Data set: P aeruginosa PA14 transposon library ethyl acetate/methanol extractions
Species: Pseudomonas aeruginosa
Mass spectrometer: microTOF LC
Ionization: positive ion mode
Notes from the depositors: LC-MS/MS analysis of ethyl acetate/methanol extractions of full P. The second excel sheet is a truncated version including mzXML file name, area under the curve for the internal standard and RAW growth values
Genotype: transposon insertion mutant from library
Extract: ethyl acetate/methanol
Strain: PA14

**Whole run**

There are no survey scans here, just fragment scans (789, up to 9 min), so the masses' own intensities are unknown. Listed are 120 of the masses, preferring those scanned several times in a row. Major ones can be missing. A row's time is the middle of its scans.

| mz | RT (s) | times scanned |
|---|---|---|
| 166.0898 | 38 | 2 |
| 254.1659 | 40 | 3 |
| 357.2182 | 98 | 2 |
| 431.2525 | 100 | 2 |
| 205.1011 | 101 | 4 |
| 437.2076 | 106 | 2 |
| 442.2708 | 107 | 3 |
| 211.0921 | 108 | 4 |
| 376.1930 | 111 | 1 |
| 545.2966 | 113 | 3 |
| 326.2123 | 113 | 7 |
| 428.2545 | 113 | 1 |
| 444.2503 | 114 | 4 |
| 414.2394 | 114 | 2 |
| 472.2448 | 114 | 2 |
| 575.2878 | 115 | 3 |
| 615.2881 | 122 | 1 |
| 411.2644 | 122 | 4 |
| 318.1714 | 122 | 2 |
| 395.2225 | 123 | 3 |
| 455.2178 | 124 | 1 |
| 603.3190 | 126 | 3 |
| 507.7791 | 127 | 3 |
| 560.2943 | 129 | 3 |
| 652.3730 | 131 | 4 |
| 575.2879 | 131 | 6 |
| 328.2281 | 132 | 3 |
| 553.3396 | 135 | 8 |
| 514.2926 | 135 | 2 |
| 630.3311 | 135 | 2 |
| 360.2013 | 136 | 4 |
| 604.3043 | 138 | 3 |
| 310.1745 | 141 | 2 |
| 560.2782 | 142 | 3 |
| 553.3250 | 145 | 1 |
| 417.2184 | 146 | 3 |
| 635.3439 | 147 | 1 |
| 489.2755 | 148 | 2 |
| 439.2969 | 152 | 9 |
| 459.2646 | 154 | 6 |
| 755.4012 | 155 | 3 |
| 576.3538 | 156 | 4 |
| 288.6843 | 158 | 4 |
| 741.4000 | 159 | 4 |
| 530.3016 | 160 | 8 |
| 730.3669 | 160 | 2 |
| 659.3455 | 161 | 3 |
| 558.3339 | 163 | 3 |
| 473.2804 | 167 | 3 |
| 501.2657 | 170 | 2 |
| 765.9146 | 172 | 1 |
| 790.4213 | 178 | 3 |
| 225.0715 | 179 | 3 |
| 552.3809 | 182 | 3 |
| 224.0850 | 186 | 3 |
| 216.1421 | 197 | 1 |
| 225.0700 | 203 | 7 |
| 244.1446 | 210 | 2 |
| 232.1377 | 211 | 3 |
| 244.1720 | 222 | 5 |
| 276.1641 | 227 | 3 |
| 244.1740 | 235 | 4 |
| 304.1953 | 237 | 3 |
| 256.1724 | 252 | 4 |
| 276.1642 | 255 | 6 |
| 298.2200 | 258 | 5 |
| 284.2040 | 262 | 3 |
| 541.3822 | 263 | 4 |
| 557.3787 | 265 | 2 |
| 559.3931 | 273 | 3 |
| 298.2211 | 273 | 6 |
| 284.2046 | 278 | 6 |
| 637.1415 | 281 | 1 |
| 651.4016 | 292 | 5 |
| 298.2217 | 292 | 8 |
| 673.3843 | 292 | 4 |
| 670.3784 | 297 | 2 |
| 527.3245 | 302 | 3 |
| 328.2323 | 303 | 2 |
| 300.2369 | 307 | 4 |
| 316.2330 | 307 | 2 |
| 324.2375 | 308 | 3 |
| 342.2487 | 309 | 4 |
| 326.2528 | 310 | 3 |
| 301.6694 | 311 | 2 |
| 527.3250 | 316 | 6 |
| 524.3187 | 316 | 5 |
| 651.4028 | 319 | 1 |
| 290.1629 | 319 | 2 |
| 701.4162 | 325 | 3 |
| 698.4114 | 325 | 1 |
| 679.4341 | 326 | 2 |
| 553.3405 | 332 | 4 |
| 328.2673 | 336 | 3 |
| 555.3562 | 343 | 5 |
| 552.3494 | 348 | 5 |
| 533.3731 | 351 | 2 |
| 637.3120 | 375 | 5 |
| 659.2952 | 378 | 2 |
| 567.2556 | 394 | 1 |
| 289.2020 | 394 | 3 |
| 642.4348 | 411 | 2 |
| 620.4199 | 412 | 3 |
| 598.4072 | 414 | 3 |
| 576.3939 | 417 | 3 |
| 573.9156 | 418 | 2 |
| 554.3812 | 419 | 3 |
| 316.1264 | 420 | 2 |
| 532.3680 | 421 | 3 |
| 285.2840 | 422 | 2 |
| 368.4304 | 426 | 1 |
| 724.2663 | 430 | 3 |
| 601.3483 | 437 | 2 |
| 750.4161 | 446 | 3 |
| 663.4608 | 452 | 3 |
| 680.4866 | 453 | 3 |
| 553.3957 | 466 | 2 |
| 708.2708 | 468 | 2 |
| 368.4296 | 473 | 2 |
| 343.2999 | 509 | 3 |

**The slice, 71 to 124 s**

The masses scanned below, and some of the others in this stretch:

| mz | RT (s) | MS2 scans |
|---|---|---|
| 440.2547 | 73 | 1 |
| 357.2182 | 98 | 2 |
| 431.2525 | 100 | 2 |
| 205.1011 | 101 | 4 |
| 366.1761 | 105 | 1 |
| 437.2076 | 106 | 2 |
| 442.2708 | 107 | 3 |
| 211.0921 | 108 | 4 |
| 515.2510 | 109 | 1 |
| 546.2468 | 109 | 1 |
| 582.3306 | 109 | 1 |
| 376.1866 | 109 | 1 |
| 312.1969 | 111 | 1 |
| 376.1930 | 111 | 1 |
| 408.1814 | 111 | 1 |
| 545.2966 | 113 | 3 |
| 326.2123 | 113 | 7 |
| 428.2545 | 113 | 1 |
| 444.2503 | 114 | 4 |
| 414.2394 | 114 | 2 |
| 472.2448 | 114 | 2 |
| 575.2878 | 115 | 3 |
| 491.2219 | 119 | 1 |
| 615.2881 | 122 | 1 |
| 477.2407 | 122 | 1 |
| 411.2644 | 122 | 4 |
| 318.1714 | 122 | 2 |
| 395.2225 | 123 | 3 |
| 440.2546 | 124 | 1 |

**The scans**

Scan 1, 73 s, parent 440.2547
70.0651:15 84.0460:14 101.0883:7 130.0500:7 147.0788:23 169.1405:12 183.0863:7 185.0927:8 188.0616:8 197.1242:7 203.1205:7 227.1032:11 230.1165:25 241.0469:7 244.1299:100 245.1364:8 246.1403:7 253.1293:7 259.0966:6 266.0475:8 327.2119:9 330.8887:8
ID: C20H34N5O6+; most likely C20H33N5O6 as [M+H]+. No structure assigned. This scan alone may not settle the call. Estimated probability 0.87.
Candidates for C20H33N5O6 [M+H]+, with the chance of each:
CC(C)C(NC(=O)C1CCCN1)C(=O)N1CCCC1C(=O)NC(CCC(N)=O)C(=O)O (in silico) (19%)
not listed (81%)
Peaks:
70.0651 C4H8N+
84.0460 C4H6NO+
130.0500 C5H8NO3+
185.0927 C8H13N2O3+
197.1242 C5H17N4O4+
227.1032 C10H15N2O4+
230.1165 C14H16NO2+
244.1299 C10H18N3O4+
245.1364 C12H21O5+
253.1293 C11H17N4O3+

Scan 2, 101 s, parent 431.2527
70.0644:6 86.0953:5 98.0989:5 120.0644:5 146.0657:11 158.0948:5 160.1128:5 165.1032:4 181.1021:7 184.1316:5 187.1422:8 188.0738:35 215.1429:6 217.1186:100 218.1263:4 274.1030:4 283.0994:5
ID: Best ion formula, uncertain: C24H35N2O5+. This scan alone may not settle the call. Estimated probability 0.75.
Peaks:
70.0644 C4H8N+
86.0953 C5H12N+
120.0644 C4H10NO3+
158.0948 C11H12N+
160.1128 C11H14N+
165.1032 C9H13N2O+
181.1021 C14H13+
184.1316 C10H18NO2+
187.1422 C9H19N2O2+
215.1429 C15H19O+
217.1186 C9H17N2O4+

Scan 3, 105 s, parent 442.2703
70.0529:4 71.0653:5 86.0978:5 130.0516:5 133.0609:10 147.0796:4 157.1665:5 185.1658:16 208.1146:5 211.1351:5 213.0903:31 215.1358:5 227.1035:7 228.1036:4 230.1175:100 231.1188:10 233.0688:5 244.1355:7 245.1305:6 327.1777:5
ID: C20H36N5O6+; most likely C20H35N5O6 as [M+H]+. No structure assigned. Estimated probability 0.80.
Candidates for C20H35N5O6 [M+H]+, with the chance of each:
CCC(C)C(N)C(=O)NC(C(=O)N1CCCC1C(=O)NC(CC(N)=O)C(=O)O)C(C)C (in silico) (6%)
CC(C)CC(N)C(=O)NC(C(=O)N1CCCC1C(=O)NC(CC(N)=O)C(=O)O)C(C)C (in silico) (4%)
not listed (90%)
Peaks:
86.0978 C5H12N+
130.0516 C5H8NO3+
133.0609 C4H9N2O3+
147.0796 C10H11O+
185.1658 C10H21N2O+
213.0903 C14H13O2+
227.1035 C10H15N2O4+
228.1036 C14H14NO2+
230.1175 C14H16NO2+

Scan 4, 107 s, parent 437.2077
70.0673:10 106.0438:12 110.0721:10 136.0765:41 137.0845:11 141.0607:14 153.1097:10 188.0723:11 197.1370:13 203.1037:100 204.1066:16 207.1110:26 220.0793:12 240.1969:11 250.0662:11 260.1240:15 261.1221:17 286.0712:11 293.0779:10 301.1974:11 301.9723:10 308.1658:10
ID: C20H29N4O7+; most likely C20H28N4O7 as [M+H]+. No structure assigned. This scan alone may not settle the call. Estimated probability 0.75.
Candidates for C20H28N4O7 [M+H]+, with the chance of each:
CC(NC(=O)C(N)Cc1ccc(O)cc1)C(=O)N1CCCC1C(=O)NC(CO)C(=O)O (in silico) (7%)
CC(N)C(=O)NC(Cc1ccc(O)cc1)C(=O)N1CCCC1C(=O)NC(CO)C(=O)O (in silico) (5%)
not listed (88%)
Peaks:
110.0721 C5H8N3+
136.0765 C8H10NO+
188.0723 C11H10NO2+
203.1037 C8H15N2O4+
240.1969 C14H26NO2+
250.0662 C7H12N3O7+
260.1240 C10H18N3O5+

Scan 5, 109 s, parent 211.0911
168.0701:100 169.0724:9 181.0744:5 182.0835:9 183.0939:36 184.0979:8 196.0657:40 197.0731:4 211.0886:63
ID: Best ion formula, uncertain: C10H15N2OS+. This ion alone may not settle the call. Estimated probability 0.72.
Peaks:
183.0939 C9H15N2S+ loss of CO
197.0731 C9H13N2OS+ loss of CH2
211.0886 C10H15N2OS+ (precursor)

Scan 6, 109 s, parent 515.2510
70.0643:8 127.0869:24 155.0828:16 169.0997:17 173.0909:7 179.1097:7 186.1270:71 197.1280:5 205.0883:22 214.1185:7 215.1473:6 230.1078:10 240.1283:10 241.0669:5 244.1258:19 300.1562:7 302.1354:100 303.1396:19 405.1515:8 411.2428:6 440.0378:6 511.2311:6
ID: C21H35N6O9+; most likely C21H34N6O9 as [M+H]+. No structure assigned. Estimated probability 0.84. Likely class: Carboxylic acids and derivatives. This scan alone may not settle the call.
Candidates for C21H34N6O9 [M+H]+, with the chance of each:
CC(C)C(NC(=O)C(N)CC(N)=O)C(=O)N1CCCC1C(=O)NCC(=O)NC(CCC(=O)O)C(=O)O (in silico) (17%)
not listed (83%)
Peaks:
70.0643 C4H8N+
127.0869 C6H11N2O+
155.0828 C7H11N2O2+
169.0997 C13H13+
173.0909 C7H13N2O3+
186.1270 C13H16N+
197.1280 C10H17N2O2+
214.1185 C9H16N3O3+
240.1283 C6H18N5O5+
244.1258 C5H18N5O6+

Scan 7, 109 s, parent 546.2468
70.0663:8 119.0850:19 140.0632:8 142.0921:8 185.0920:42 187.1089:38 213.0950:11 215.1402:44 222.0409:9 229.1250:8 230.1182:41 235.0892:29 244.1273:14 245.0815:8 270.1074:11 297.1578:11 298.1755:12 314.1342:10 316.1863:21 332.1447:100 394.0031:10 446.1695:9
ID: C22H36N5O11+; most likely C22H35N5O11 as [M+H]+. No structure assigned. This scan alone may not settle the call. Estimated probability 0.82.
Candidates for C22H35N5O11 [M+H]+, with the chance of each:
CC(C)C(NC(=O)C(N)CC(=O)O)C(=O)N1CCCC1C(=O)NC(CO)C(=O)NC(CCC(=O)O)C(=O)O (in silico) (17%)
not listed (83%)
Peaks:
70.0663 C4H8N+
119.0850 C9H11+
185.0920 C8H13N2O3+
187.1089 C8H15N2O3+
215.1402 C10H19N2O3+
230.1182 C14H16NO2+
235.0892 C15H11N2O+

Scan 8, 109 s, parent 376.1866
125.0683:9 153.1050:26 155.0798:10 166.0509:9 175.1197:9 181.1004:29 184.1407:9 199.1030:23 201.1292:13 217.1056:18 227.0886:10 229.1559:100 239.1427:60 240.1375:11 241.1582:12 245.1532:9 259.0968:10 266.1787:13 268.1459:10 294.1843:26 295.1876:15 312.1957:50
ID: Best ion formula, uncertain: C19H26N3O5+. This scan alone may not settle the call. Estimated probability 0.68.
Candidates for C19H25N3O5 [M+H]+, with the chance of each:
Pro-Tyr-Pro, O=C(NC(Cc1ccc(O)cc1)C(=O)N1CCCC1C(=O)O)C1CCCN1 (24%)
not listed (76%)
Peaks:
155.0798 C7H11N2O2+
166.0509 C8H8NO3+
181.1004 C14H13+
201.1292 C14H17O+
239.1427 C17H19O+
240.1375 C16H18NO+
241.1582 C17H21O+
245.1532 C16H21O2+
259.0968 C15H15O4+
268.1459 C16H18N3O+
294.1843 C15H24N3O3+ loss of C4H2O2

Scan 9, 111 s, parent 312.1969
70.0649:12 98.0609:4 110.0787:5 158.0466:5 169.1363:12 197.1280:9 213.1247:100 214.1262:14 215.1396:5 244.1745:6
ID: Best ion formula, uncertain: C20H26NO2+. This scan alone may not settle the call. Some main peaks are unassigned, so the spectrum may be mixed.

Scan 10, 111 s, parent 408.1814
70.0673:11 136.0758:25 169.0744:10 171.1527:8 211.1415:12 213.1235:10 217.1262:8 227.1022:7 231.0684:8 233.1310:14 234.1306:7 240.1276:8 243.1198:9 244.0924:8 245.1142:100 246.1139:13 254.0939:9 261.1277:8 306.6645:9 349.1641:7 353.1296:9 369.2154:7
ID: Tentatively Tyr-Pro-Glu, NC(Cc1ccc(O)cc1)C(=O)N1CCCC1C(=O)NC(CCC(=O)O)C(=O)O or a related isomer (C19H25N3O7, [M+H]+). This scan alone may not settle the call. Estimated probability 0.54.
Peaks:
136.0758 C8H10NO+
169.0744 C11H9N2+
213.1235 C10H17N2O3+
227.1022 C10H15N2O4+
244.0924 C9H14N3O5+
245.1142 C10H17N2O5+
246.1139 C14H16NO3+

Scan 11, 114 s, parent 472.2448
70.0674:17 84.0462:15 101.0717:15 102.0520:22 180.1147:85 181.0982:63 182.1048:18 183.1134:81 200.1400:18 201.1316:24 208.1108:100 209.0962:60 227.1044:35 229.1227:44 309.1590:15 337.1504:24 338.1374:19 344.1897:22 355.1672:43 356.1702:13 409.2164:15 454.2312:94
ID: Best ion formula, uncertain: C20H34N5O8+. This scan alone may not settle the call. Estimated probability 0.73.
Peaks:
84.0462 C4H6NO+
101.0717 C4H9N2O+
181.0982 C9H13N2O2+
182.1048 C7H12N5O+
183.1134 C9H15N2O2+
200.1400 C9H18N3O2+
208.1108 C15H14N+
209.0962 C15H13O+
229.1227 C15H17O2+
337.1504 C15H21N4O5+
454.2312 C20H32N5O7+ loss of H2O

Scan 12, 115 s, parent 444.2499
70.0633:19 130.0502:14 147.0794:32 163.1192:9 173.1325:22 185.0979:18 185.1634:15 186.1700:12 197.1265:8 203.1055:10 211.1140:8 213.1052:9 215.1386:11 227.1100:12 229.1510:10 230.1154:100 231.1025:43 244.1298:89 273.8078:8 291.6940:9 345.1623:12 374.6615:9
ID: C19H34N5O7+; most likely C19H33N5O7 as [M+H]+. No structure assigned. This scan alone may not settle the call. Estimated probability 0.81.
Candidates for C19H33N5O7 [M+H]+, with the chance of each:
CC(C)C(NC(=O)C1CCCN1C(=O)C(NC(=O)C(N)CCC(N)=O)C(C)O)C(=O)O (in silico) (11%)
not listed (89%)
Peaks:
70.0633 C4H8N+
130.0502 C5H8NO3+
147.0794 C10H11O+
163.1192 C5H15N4O2+
173.1325 C13H17+
185.0979 C13H13O+
186.1700 C8H20N5+
203.1055 C13H15O2+
211.1140 C15H15O+
215.1386 C10H19N2O3+
227.1100 C8H19O7+
231.1025 C14H15O3+
244.1298 C10H18N3O4+
345.1623 C15H25N2O7+ loss of C4H9N3

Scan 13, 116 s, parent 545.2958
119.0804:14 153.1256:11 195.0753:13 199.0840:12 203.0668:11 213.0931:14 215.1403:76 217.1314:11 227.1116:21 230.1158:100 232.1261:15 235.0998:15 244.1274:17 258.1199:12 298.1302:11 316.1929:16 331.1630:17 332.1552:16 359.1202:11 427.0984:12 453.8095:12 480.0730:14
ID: C23H41N6O9+; most likely C23H40N6O9 as [M+H]+. No structure assigned. This scan alone may not settle the call. Estimated probability 0.76.
Candidates for C23H40N6O9 [M+H]+, with the chance of each:
CC(C)C(NC(=O)C1CCCN1C(=O)C(NC(=O)C(CCC(N)=O)NC(=O)C(N)C(C)O)C(C)O)C(=O)O (in silico) (11%)
not listed (89%)
Peaks:
119.0804 C4H11N2O2+
195.0753 C9H11N2O3+
215.1403 C10H19N2O3+
235.0998 C14H11N4+
316.1929 C19H26NO3+
331.1630 C13H23N4O6+
332.1552 C12H22N5O6+
359.1202 C13H19N4O8+

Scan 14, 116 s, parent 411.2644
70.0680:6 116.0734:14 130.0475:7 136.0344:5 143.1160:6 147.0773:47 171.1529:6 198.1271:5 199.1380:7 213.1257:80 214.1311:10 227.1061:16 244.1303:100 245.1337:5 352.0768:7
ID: Tentatively CC(C)C(N)C(=O)NC(C(=O)N1CCCC1C(=O)N1CCCC1C(=O)O)C(C)C or a related isomer (C20H34N4O5, [M+H]+). This scan alone may not settle the call. Estimated probability 0.59.
Peaks:
143.1160 C7H15N2O+
147.0773 C5H11N2O3+
198.1271 C14H16N+
244.1303 C10H18N3O4+

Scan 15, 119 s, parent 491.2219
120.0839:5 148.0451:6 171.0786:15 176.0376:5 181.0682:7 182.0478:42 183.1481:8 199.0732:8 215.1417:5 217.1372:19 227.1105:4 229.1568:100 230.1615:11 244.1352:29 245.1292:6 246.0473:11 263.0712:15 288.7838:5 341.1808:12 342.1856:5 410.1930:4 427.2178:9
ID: C20H35N4O8S+; most likely C20H34N4O8S as [M+H]+. No structure assigned. This scan alone may not settle the call. Estimated probability 0.86.
Peaks:
120.0839 C5H14NS+
176.0376 C6H10NO3S+
181.0682 C10H13OS+
182.0478 C5H12NO4S+
183.1481 C10H19N2O+
215.1417 C15H19O+
217.1372 C10H21N2OS+

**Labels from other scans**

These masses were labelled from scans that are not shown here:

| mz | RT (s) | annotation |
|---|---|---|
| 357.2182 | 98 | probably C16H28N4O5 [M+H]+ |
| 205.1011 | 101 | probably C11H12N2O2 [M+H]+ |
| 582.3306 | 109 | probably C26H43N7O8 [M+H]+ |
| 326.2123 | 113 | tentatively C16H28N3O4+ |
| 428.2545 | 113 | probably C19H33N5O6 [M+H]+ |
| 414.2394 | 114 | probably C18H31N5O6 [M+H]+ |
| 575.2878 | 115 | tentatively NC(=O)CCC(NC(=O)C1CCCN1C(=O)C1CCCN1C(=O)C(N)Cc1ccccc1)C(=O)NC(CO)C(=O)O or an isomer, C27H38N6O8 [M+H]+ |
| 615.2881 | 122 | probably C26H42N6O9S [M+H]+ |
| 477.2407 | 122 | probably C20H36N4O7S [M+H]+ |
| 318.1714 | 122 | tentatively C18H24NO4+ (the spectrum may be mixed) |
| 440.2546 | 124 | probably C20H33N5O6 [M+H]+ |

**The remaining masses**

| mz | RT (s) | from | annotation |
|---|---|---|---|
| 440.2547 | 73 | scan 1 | probably C20H33N5O6 [M+H]+ |
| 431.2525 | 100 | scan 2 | tentatively C24H35N2O5+ |
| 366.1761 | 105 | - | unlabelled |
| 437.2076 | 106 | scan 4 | probably C20H28N4O7 [M+H]+ |
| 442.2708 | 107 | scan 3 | probably C20H35N5O6 [M+H]+ |
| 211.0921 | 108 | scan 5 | tentatively C10H15N2OS+ |
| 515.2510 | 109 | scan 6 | probably C21H34N6O9 [M+H]+ |
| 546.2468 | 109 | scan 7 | probably C22H35N5O11 [M+H]+ |
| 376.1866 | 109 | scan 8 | tentatively C19H26N3O5+ |
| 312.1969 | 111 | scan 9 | tentatively C20H26NO2+ (the spectrum may be mixed) |
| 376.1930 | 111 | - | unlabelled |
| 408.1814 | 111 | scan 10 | tentatively Tyr-Pro-Glu or an isomer, C19H25N3O7 [M+H]+ |
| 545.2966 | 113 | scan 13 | probably C23H40N6O9 [M+H]+ |
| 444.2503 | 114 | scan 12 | probably C19H33N5O7 [M+H]+ |
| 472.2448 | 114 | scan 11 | tentatively C20H34N5O8+ |
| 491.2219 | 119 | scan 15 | probably C20H34N4O8S [M+H]+ |
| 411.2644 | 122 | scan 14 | tentatively CC(C)C(N)C(=O)NC(C(=O)N1CCCC1C(=O)N1CCCC1C(=O)O)C(C)C or an isomer, C20H34N4O5 [M+H]+ |
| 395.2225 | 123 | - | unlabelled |